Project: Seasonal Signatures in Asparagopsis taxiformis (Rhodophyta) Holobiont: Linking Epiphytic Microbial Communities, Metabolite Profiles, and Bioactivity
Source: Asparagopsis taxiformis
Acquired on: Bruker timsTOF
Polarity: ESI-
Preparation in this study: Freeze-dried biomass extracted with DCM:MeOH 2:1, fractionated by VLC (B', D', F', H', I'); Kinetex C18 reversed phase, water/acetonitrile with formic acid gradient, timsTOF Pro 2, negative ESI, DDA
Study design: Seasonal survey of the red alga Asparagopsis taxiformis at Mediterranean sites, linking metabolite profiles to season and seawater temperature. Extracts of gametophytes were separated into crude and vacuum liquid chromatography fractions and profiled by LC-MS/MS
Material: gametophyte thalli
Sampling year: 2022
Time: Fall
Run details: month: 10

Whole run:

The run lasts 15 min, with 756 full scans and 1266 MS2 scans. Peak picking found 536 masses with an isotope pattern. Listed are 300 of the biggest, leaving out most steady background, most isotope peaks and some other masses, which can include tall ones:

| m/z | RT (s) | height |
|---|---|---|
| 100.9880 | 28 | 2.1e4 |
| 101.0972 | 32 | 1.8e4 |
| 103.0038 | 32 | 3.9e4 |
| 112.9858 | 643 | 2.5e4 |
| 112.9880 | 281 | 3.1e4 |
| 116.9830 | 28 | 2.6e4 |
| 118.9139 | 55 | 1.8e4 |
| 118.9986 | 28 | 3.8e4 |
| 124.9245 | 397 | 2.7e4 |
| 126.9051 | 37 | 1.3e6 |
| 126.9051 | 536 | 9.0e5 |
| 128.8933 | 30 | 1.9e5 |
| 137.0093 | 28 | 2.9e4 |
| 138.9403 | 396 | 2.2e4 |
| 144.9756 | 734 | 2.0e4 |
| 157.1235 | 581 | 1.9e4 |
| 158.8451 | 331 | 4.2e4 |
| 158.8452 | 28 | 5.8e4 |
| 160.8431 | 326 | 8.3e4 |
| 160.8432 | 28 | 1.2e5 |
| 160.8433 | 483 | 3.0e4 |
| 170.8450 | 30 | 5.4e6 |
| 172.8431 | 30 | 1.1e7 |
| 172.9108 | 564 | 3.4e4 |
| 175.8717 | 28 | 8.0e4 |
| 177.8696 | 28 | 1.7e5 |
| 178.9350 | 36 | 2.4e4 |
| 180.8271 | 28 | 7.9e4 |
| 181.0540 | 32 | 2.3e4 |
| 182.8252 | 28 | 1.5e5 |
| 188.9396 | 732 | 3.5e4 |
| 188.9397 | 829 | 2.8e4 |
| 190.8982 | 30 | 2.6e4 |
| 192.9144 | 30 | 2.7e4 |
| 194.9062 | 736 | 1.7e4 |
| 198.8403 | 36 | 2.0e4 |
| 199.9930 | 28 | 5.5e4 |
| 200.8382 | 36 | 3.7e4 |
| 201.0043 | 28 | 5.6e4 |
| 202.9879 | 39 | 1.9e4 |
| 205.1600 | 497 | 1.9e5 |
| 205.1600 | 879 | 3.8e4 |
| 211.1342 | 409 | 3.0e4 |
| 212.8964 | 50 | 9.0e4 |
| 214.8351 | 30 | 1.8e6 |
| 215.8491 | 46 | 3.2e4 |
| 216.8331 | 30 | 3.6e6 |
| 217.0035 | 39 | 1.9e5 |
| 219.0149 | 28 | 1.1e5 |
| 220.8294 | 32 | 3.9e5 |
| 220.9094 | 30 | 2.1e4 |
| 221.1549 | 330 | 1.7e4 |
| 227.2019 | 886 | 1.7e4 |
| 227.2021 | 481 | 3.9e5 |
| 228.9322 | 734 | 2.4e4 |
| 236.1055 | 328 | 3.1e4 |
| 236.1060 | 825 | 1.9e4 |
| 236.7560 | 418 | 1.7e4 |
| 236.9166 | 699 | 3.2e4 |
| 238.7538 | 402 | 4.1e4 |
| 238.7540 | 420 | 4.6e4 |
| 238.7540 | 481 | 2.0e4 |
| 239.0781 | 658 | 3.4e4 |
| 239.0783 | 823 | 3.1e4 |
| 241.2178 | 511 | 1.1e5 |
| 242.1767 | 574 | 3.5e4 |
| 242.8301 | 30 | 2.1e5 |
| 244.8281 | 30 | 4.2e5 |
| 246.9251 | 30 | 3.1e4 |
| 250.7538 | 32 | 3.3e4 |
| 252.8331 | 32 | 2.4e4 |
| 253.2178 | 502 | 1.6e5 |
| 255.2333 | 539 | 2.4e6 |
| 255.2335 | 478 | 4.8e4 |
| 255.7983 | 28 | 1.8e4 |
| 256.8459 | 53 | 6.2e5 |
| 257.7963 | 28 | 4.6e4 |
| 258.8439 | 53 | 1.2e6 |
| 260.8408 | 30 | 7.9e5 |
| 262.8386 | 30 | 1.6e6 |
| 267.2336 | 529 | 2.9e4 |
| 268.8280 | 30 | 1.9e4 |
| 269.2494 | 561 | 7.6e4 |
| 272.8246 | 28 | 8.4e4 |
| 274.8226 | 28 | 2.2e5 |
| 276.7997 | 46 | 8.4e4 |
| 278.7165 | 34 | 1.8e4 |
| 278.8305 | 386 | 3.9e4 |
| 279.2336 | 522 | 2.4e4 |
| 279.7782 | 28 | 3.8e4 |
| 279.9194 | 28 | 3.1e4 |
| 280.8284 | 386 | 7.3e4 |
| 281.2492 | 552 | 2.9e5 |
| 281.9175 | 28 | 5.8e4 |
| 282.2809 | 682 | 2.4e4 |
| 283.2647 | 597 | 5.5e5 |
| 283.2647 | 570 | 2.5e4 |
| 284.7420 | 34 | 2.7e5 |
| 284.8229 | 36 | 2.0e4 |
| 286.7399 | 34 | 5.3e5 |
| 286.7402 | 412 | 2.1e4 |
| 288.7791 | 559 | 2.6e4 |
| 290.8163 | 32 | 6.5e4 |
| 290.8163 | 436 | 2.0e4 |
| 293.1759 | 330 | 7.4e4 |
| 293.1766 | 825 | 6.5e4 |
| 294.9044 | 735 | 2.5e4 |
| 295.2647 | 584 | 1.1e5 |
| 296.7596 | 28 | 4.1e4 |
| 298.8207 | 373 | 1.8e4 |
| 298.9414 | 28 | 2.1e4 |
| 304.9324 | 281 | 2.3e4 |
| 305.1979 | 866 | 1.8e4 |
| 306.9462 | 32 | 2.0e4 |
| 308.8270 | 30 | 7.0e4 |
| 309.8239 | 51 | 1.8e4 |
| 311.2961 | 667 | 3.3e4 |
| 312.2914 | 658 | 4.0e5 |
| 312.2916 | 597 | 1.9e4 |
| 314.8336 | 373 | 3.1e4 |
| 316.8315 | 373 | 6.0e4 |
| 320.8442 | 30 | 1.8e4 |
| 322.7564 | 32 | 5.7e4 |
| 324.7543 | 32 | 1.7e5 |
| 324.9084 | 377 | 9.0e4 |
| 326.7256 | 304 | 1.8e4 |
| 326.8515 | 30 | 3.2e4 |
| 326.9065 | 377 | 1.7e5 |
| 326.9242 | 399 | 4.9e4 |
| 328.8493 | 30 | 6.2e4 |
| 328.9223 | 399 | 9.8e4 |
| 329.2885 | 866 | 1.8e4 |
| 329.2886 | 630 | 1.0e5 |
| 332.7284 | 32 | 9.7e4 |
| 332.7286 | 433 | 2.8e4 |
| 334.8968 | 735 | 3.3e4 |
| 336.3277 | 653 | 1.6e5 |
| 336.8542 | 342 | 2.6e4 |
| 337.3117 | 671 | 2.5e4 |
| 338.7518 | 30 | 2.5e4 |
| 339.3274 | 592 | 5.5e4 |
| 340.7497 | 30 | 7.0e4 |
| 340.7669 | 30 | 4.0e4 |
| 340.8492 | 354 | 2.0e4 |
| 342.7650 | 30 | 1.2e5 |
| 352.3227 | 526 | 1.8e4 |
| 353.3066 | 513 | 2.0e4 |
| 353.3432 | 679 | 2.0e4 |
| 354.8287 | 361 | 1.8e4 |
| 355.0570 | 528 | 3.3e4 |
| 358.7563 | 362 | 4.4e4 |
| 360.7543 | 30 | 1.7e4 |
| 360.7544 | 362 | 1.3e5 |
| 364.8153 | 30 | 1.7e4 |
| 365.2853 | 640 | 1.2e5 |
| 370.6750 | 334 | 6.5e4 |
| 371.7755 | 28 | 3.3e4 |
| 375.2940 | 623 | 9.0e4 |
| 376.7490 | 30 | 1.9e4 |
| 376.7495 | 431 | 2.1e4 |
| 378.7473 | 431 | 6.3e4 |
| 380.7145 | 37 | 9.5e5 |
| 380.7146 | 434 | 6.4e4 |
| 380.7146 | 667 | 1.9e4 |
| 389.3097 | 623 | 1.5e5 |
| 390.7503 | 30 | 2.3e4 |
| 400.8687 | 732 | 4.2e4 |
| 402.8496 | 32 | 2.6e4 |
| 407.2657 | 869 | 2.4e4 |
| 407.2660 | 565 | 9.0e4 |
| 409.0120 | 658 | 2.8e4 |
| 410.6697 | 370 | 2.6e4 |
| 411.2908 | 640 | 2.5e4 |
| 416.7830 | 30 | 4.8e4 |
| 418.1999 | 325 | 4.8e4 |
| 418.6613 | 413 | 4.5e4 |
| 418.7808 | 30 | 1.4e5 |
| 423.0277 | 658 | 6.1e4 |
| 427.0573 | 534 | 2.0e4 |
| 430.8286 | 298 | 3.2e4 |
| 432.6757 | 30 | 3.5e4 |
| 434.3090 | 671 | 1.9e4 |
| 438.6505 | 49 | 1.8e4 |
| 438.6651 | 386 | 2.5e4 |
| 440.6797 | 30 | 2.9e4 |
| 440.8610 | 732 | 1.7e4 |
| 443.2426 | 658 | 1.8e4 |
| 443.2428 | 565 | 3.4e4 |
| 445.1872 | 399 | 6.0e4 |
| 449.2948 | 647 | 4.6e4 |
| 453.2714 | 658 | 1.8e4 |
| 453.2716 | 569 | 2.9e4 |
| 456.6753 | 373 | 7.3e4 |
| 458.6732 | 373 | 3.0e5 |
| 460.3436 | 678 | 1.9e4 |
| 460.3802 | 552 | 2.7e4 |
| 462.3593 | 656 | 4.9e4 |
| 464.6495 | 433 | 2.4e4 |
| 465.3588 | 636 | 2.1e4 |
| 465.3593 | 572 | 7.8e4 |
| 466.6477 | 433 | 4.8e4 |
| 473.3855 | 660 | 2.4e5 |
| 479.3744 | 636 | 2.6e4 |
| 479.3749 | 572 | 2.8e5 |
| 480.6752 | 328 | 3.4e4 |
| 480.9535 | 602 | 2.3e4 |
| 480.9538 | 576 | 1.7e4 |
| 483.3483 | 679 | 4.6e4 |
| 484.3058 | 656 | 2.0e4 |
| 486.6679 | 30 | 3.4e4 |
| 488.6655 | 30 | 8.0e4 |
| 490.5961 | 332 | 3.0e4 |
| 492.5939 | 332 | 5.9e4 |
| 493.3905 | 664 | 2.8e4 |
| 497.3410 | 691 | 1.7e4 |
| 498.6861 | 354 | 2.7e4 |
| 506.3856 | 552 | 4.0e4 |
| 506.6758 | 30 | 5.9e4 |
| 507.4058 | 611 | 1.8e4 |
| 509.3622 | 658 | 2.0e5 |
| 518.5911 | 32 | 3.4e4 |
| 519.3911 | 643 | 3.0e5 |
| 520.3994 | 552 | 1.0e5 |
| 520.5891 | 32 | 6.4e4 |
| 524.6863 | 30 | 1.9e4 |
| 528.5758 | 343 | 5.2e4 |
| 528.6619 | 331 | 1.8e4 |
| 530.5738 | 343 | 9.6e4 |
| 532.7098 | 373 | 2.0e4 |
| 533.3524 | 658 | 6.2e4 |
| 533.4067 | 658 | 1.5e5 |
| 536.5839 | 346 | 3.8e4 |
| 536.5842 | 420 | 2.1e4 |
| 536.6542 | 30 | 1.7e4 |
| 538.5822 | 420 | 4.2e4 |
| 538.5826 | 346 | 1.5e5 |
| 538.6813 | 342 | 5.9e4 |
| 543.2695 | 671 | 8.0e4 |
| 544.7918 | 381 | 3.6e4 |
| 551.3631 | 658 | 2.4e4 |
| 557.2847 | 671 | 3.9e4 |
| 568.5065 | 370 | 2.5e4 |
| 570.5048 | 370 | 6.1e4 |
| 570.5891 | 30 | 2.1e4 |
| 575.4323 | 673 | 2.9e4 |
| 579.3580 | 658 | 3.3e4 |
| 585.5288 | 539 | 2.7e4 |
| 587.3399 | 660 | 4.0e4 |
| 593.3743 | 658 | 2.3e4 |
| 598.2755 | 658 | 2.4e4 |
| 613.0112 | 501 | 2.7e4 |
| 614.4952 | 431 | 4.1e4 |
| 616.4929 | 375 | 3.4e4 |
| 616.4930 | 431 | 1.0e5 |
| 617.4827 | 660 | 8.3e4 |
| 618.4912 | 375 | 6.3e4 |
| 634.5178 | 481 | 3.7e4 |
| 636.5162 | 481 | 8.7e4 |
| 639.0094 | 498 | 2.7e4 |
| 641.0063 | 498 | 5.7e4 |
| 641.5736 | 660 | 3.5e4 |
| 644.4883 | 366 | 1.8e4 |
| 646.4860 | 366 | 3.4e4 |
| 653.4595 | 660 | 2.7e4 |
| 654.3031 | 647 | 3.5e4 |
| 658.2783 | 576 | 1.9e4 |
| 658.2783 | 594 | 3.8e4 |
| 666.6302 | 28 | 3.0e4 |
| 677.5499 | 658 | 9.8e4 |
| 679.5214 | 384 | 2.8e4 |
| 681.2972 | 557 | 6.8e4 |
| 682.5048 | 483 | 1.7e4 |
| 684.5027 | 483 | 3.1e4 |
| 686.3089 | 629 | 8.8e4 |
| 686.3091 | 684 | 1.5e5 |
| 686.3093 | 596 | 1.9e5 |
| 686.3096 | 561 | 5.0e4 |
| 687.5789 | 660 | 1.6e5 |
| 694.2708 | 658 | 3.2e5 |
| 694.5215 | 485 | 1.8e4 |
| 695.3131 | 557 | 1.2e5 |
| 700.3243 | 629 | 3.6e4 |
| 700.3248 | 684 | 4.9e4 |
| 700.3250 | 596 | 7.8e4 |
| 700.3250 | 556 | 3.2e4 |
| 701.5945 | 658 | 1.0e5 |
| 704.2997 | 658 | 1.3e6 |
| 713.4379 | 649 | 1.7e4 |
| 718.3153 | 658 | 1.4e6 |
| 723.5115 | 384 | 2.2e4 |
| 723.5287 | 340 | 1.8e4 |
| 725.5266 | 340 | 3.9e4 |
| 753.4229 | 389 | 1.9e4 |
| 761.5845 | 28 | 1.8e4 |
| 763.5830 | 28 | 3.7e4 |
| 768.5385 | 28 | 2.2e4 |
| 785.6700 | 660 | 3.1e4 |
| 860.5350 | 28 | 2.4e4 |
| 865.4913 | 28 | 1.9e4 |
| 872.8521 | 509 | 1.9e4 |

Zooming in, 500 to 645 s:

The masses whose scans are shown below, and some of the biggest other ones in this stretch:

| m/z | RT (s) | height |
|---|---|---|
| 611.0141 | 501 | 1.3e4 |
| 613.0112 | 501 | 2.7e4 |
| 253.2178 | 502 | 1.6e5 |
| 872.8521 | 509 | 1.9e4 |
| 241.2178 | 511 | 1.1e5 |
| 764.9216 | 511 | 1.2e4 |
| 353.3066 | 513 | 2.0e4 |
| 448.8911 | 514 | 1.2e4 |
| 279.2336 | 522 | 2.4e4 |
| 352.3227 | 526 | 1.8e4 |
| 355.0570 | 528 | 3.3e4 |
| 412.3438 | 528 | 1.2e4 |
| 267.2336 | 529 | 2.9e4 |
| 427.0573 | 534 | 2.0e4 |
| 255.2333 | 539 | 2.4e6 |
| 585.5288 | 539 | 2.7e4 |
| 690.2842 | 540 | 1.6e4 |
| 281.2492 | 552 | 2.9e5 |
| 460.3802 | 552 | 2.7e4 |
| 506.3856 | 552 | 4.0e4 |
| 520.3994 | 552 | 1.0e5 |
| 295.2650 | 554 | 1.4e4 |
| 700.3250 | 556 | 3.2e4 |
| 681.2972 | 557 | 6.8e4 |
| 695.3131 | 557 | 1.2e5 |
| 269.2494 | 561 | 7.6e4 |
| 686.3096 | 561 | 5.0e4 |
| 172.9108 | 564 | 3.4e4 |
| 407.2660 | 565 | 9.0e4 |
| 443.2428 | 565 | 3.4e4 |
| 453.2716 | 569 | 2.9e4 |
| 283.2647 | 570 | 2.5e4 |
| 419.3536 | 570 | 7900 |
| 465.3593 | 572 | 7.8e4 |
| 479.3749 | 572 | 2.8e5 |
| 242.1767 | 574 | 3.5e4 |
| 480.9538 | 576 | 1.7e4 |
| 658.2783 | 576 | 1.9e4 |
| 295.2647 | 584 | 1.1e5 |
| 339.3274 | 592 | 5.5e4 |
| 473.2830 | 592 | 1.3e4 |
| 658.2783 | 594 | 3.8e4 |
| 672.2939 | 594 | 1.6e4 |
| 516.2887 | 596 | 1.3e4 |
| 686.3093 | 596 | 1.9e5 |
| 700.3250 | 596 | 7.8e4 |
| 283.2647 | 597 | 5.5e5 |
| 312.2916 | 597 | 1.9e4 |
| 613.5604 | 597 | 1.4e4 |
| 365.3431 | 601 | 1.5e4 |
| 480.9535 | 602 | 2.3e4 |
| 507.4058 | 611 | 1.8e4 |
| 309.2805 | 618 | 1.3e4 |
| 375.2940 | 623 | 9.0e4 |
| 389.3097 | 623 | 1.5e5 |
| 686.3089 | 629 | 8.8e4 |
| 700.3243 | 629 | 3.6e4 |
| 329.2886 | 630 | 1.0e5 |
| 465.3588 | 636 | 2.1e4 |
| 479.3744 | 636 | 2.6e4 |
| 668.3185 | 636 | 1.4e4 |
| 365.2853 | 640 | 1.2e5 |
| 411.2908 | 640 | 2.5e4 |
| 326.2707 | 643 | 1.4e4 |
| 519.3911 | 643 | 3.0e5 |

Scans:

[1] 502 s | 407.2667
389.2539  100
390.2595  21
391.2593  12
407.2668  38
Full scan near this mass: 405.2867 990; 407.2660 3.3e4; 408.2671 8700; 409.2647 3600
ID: Tentative composition C20H39O8-. This scan alone may not settle the call. Estimated probability 0.80.
Fragment ions: m/z 389.2539 C20H37O7- (loss of H2O); m/z 407.2668 precursor

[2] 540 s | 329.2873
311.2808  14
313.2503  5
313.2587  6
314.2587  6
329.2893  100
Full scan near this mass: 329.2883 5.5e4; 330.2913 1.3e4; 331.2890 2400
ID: Tentative composition C20H41OS-. This scan alone may not settle the call.

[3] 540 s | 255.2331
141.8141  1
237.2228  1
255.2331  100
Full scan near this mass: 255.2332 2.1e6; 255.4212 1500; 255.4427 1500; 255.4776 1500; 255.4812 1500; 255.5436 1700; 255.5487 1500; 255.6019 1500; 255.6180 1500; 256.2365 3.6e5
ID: The ion is C16H31O2-. This scan alone may not settle the call. Estimated probability 0.91.
Fragment ions: m/z 237.2228 C16H29O- (loss of H2O); m/z 255.2331 precursor

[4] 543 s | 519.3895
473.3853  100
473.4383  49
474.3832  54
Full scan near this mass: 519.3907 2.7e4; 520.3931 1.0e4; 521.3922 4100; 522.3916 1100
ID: The ion is C28H55O8-. This scan alone may not settle the call. Much of the strong signal is not assigned to this ion.

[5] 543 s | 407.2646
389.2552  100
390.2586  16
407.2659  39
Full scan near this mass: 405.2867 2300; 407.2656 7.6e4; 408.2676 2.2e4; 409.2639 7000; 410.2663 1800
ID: The ion is C20H39O8-. This scan alone may not settle the call. Estimated probability 0.91.
Fragment ions: m/z 389.2552 C20H37O7- (loss of H2O); m/z 407.2659 precursor

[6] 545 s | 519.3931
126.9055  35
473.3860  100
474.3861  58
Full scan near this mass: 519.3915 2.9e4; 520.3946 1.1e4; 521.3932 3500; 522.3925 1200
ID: The ion is C28H55O8-. This scan alone may not settle the call. Estimated probability 0.96.
Fragment ions: m/z 473.3860 C27H53O6- (loss of CH2O2)

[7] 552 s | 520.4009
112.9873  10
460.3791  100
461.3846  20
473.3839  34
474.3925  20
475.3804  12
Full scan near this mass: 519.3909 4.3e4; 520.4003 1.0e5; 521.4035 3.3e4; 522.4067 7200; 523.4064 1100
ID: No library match. No formula scored well. Precursor loses CH3NO to 475.3804, C2H4O2 to 460.3791.

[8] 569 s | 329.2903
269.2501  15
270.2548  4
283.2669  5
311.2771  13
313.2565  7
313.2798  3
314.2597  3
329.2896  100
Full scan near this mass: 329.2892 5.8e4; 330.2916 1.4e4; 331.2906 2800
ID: Tentative composition C19H38NO3-. What was isolated is the M+1 isotope of that ion.

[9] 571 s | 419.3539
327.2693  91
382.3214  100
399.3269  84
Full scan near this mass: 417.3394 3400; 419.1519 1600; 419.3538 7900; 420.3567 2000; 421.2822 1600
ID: The ion is C27H47O3-. This scan alone may not settle the call.

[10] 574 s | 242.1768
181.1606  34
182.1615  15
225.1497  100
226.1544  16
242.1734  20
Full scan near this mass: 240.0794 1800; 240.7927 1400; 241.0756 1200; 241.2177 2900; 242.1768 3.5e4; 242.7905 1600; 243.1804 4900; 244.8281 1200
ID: C13H24NO3-; most likely C13H25NO3 as [M-H]-. No structure assigned. Estimated probability 0.99. Likely class: Fatty Acyls.
Fragment ions: m/z 181.1606 C12H21O- (loss of CH3NO2); m/z 225.1497 C13H21O3- (loss of NH3)
Ranked candidates for C13H25NO3 [M-H]-: 13-amino-13-oxotridecanoic acid, NC(=O)CCCCCCCCCCCC(=O)O (in silico), p=0.18; other, p=0.82

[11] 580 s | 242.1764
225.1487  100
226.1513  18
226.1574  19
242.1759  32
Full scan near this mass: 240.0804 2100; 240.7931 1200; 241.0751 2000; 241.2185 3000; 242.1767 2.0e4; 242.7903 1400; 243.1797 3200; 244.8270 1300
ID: The ion is C13H24NO3-. Estimated probability 0.91.
Fragment ions: m/z 225.1487 C13H21O3- (loss of NH3); m/z 242.1759 precursor
Ranked candidates for C13H25NO3 [M-H]-: Val-C8:0, CCCCCCCC(=O)NC(C(=O)O)C(C)C, p=0.06; N-Undecanoylglycine, CCCCCCCCCCC(=O)NCC(=O)O, p=0.04; other, p=0.90

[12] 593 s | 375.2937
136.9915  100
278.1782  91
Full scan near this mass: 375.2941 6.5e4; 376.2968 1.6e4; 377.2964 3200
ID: Tentative composition C21H43O3S-. Another ion of the same compound would help confirm this. Much of the strong signal is not assigned to this ion.

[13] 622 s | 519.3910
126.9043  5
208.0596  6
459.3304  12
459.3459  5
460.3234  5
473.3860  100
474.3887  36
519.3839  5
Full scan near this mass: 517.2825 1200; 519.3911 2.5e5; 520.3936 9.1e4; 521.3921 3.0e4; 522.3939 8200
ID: Tentative composition C28H55O8-. This scan alone may not settle the call. Estimated probability 0.88.
Fragment ions: m/z 473.3860 C27H53O6- (loss of CH2O2)

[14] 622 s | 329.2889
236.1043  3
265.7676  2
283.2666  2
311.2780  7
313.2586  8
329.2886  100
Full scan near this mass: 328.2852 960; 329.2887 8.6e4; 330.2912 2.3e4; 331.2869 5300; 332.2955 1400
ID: Tentative composition C20H41OS-. This scan alone may not settle the call.

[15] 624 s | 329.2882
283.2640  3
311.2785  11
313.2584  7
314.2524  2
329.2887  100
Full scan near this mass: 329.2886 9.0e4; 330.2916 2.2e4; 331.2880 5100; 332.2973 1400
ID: Tentative composition C20H41OS-. This scan alone may not settle the call. Estimated probability 0.70.
Fragment ions: m/z 311.2785 C20H39S- (loss of H2O); m/z 313.2584 C19H37OS- (loss of CH4); m/z 329.2887 precursor

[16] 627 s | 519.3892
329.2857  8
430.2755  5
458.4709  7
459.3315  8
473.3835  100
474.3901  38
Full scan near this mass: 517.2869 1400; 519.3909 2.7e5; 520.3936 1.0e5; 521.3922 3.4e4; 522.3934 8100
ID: The ion is C28H55O8-. This scan alone may not settle the call. Estimated probability 0.96.
Fragment ions: m/z 459.3315 C25H47O7- (loss of C3H8O); m/z 473.3835 C27H53O6- (loss of CH2O2)

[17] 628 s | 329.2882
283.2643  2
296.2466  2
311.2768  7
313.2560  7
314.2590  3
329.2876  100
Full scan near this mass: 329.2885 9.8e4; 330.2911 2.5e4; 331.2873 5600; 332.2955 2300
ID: Tentative composition C20H41OS-. This scan alone may not settle the call. Estimated probability 0.70.
Fragment ions: m/z 311.2768 C20H39S- (loss of H2O); m/z 313.2560 C19H37OS- (loss of CH4); m/z 329.2876 precursor

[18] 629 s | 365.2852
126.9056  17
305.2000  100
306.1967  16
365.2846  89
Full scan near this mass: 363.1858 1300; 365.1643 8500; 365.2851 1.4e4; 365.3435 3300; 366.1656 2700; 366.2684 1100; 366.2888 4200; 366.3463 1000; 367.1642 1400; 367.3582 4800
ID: Tentative composition C26H37O-. Another ion of the same compound would help confirm this.

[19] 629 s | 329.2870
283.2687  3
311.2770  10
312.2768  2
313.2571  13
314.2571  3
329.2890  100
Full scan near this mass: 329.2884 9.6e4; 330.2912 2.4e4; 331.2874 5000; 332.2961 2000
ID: Tentative composition C20H41OS-. This scan alone may not settle the call. Estimated probability 0.68.
Fragment ions: m/z 311.2770 C20H39S- (loss of H2O); m/z 313.2571 C19H37OS- (loss of CH4); m/z 329.2890 precursor

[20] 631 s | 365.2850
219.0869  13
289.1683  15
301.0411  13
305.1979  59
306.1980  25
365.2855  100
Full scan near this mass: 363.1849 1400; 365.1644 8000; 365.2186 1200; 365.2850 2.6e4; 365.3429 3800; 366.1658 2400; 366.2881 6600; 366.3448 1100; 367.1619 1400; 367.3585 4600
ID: Tentative composition C26H37O-. Another ion of the same compound would help confirm this.

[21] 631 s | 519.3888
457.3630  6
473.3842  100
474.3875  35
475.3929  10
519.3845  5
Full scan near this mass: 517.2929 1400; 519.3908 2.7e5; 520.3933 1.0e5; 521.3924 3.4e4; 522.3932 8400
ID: The ion is C28H55O8-. This scan alone may not settle the call. Estimated probability 0.96.
Fragment ions: m/z 473.3842 C27H53O6- (loss of CH2O2); m/z 519.3845 precursor

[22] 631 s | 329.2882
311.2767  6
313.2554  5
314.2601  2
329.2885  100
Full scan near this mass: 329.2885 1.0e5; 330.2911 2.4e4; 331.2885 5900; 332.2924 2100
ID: Tentative composition C20H41OS-. This scan alone may not settle the call.

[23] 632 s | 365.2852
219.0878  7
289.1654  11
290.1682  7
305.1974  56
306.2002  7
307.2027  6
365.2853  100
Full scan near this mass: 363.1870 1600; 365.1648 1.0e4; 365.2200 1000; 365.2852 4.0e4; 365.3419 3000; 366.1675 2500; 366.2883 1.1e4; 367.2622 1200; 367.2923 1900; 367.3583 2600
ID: Tentative composition C26H37O-. Another ion of the same compound would help confirm this.

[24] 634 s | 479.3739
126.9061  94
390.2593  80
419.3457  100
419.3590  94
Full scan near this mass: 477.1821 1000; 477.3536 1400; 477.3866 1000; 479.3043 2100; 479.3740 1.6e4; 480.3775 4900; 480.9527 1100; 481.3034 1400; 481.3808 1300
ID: Tentative composition C29H51O5-. Much of the strong signal is not assigned to this ion.

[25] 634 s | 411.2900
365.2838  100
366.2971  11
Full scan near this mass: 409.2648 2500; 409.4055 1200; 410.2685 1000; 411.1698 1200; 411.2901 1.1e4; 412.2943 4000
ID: The ion is C27H39O3-. This scan alone may not settle the call. Estimated probability 0.97.
Fragment ions: m/z 365.2838 C26H37O- (loss of CH2O2)

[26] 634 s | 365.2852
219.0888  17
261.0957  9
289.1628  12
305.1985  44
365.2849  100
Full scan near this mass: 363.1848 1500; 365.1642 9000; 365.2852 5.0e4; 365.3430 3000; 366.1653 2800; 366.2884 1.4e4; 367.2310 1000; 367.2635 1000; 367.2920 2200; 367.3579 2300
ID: Tentative composition C26H37O-. Another ion of the same compound would help confirm this.

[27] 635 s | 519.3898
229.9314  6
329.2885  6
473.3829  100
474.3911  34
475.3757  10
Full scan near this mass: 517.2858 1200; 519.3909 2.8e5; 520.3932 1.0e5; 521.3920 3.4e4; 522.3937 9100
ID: Tentative composition C28H55O8-.

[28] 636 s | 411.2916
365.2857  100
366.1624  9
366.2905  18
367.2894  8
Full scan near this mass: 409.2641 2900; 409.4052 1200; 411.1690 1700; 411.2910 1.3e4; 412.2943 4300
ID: The ion is C27H39O3-. This scan alone may not settle the call. Estimated probability 0.97.
Fragment ions: m/z 365.2857 C26H37O- (loss of CH2O2)

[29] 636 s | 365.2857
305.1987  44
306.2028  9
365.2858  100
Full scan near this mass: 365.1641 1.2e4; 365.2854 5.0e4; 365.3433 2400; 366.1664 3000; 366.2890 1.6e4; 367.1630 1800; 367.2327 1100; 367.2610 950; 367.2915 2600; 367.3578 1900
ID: Tentative composition C26H37O-. Another ion of the same compound would help confirm this.

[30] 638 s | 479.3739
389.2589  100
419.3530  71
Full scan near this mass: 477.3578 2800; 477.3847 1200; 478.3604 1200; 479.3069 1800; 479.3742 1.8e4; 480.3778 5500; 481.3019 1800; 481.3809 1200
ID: The ion is C29H51O5-.

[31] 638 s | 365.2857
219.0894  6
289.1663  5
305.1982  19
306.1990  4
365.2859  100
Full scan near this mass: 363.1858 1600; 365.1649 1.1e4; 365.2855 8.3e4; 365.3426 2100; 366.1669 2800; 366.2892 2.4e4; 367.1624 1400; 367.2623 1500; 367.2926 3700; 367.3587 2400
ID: Tentative composition C26H37O-. Another ion of the same compound would help confirm this.

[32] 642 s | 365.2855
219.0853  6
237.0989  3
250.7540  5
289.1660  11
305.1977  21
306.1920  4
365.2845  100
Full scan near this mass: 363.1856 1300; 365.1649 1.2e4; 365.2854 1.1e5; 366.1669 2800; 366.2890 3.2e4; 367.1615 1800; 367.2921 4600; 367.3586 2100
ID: Tentative composition C26H37O-. Another ion of the same compound would help confirm this.

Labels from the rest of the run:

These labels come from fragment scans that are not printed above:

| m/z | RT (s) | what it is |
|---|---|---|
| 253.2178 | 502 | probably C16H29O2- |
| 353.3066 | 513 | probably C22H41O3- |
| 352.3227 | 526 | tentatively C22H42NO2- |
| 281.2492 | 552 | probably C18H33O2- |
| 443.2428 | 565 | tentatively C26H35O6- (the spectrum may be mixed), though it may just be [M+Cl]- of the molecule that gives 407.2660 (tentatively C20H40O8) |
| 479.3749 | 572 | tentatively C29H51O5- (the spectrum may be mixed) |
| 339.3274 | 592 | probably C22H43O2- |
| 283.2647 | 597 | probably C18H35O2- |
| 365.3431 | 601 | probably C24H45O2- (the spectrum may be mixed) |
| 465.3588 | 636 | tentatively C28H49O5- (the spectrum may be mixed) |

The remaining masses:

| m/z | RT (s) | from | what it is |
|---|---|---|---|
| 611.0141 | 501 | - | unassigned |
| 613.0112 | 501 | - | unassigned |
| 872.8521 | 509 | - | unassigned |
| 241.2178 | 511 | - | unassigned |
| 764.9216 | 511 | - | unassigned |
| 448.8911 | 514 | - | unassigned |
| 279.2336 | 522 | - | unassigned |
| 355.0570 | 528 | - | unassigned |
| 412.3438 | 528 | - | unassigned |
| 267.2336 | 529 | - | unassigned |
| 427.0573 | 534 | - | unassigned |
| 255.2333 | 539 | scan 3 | probably C16H31O2- |
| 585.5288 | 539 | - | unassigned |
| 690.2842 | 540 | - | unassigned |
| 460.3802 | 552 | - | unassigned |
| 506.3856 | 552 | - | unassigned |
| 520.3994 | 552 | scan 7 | unassigned |
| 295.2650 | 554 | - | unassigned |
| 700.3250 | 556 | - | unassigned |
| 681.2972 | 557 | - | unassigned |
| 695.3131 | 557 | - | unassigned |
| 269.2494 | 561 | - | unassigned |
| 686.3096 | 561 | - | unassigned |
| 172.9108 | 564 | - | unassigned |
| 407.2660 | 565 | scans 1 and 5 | tentatively C20H39O8-, which with 453.2716 fits [M-H]- of C20H40O8 |
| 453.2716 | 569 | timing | probably [M+HCOO]- of the molecule that gives 407.2660 (tentatively C20H40O8) |
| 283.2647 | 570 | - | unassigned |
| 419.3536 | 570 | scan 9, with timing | probably [M-H]- of the molecule that gives 479.3749 (tentatively C27H48O3) |
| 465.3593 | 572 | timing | probably [M+HCOO]- of the molecule that gives 479.3749 (tentatively C27H48O3) |
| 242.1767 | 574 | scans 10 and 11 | probably C13H25NO3 [M-H]- |
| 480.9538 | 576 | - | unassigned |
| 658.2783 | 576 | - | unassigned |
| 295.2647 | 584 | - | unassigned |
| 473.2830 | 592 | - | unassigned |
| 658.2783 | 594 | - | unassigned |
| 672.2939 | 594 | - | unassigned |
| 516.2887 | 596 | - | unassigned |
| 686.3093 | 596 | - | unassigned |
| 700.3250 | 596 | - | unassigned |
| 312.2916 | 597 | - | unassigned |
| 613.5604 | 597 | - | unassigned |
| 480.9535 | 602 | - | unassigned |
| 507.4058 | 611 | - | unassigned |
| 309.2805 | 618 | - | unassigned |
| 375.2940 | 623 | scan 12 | tentatively C21H43O3S- (the spectrum may be mixed) |
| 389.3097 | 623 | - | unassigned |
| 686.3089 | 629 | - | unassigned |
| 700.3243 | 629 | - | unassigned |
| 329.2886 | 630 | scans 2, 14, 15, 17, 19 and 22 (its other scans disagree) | tentatively C20H41OS- |
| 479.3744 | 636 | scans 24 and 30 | tentatively C29H51O5- (the spectrum may be mixed) |
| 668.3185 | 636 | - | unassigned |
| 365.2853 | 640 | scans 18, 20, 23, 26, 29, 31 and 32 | tentatively C26H37O- |
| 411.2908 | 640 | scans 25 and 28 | probably C27H39O3- |
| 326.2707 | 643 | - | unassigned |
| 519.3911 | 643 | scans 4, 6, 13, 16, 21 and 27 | probably C28H55O8- (the spectrum may be mixed) |

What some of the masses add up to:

- At 565 s, 2 masses probably come from one molecule, C20H40O8: 407.2660 [M-H]- and 453.2716 [M+HCOO]-.
- At 572 s, 3 masses probably come from one molecule, C27H48O3: 479.3749 [M+CH3COO]-, 419.3536 [M-H]- and 465.3593 [M+HCOO]-.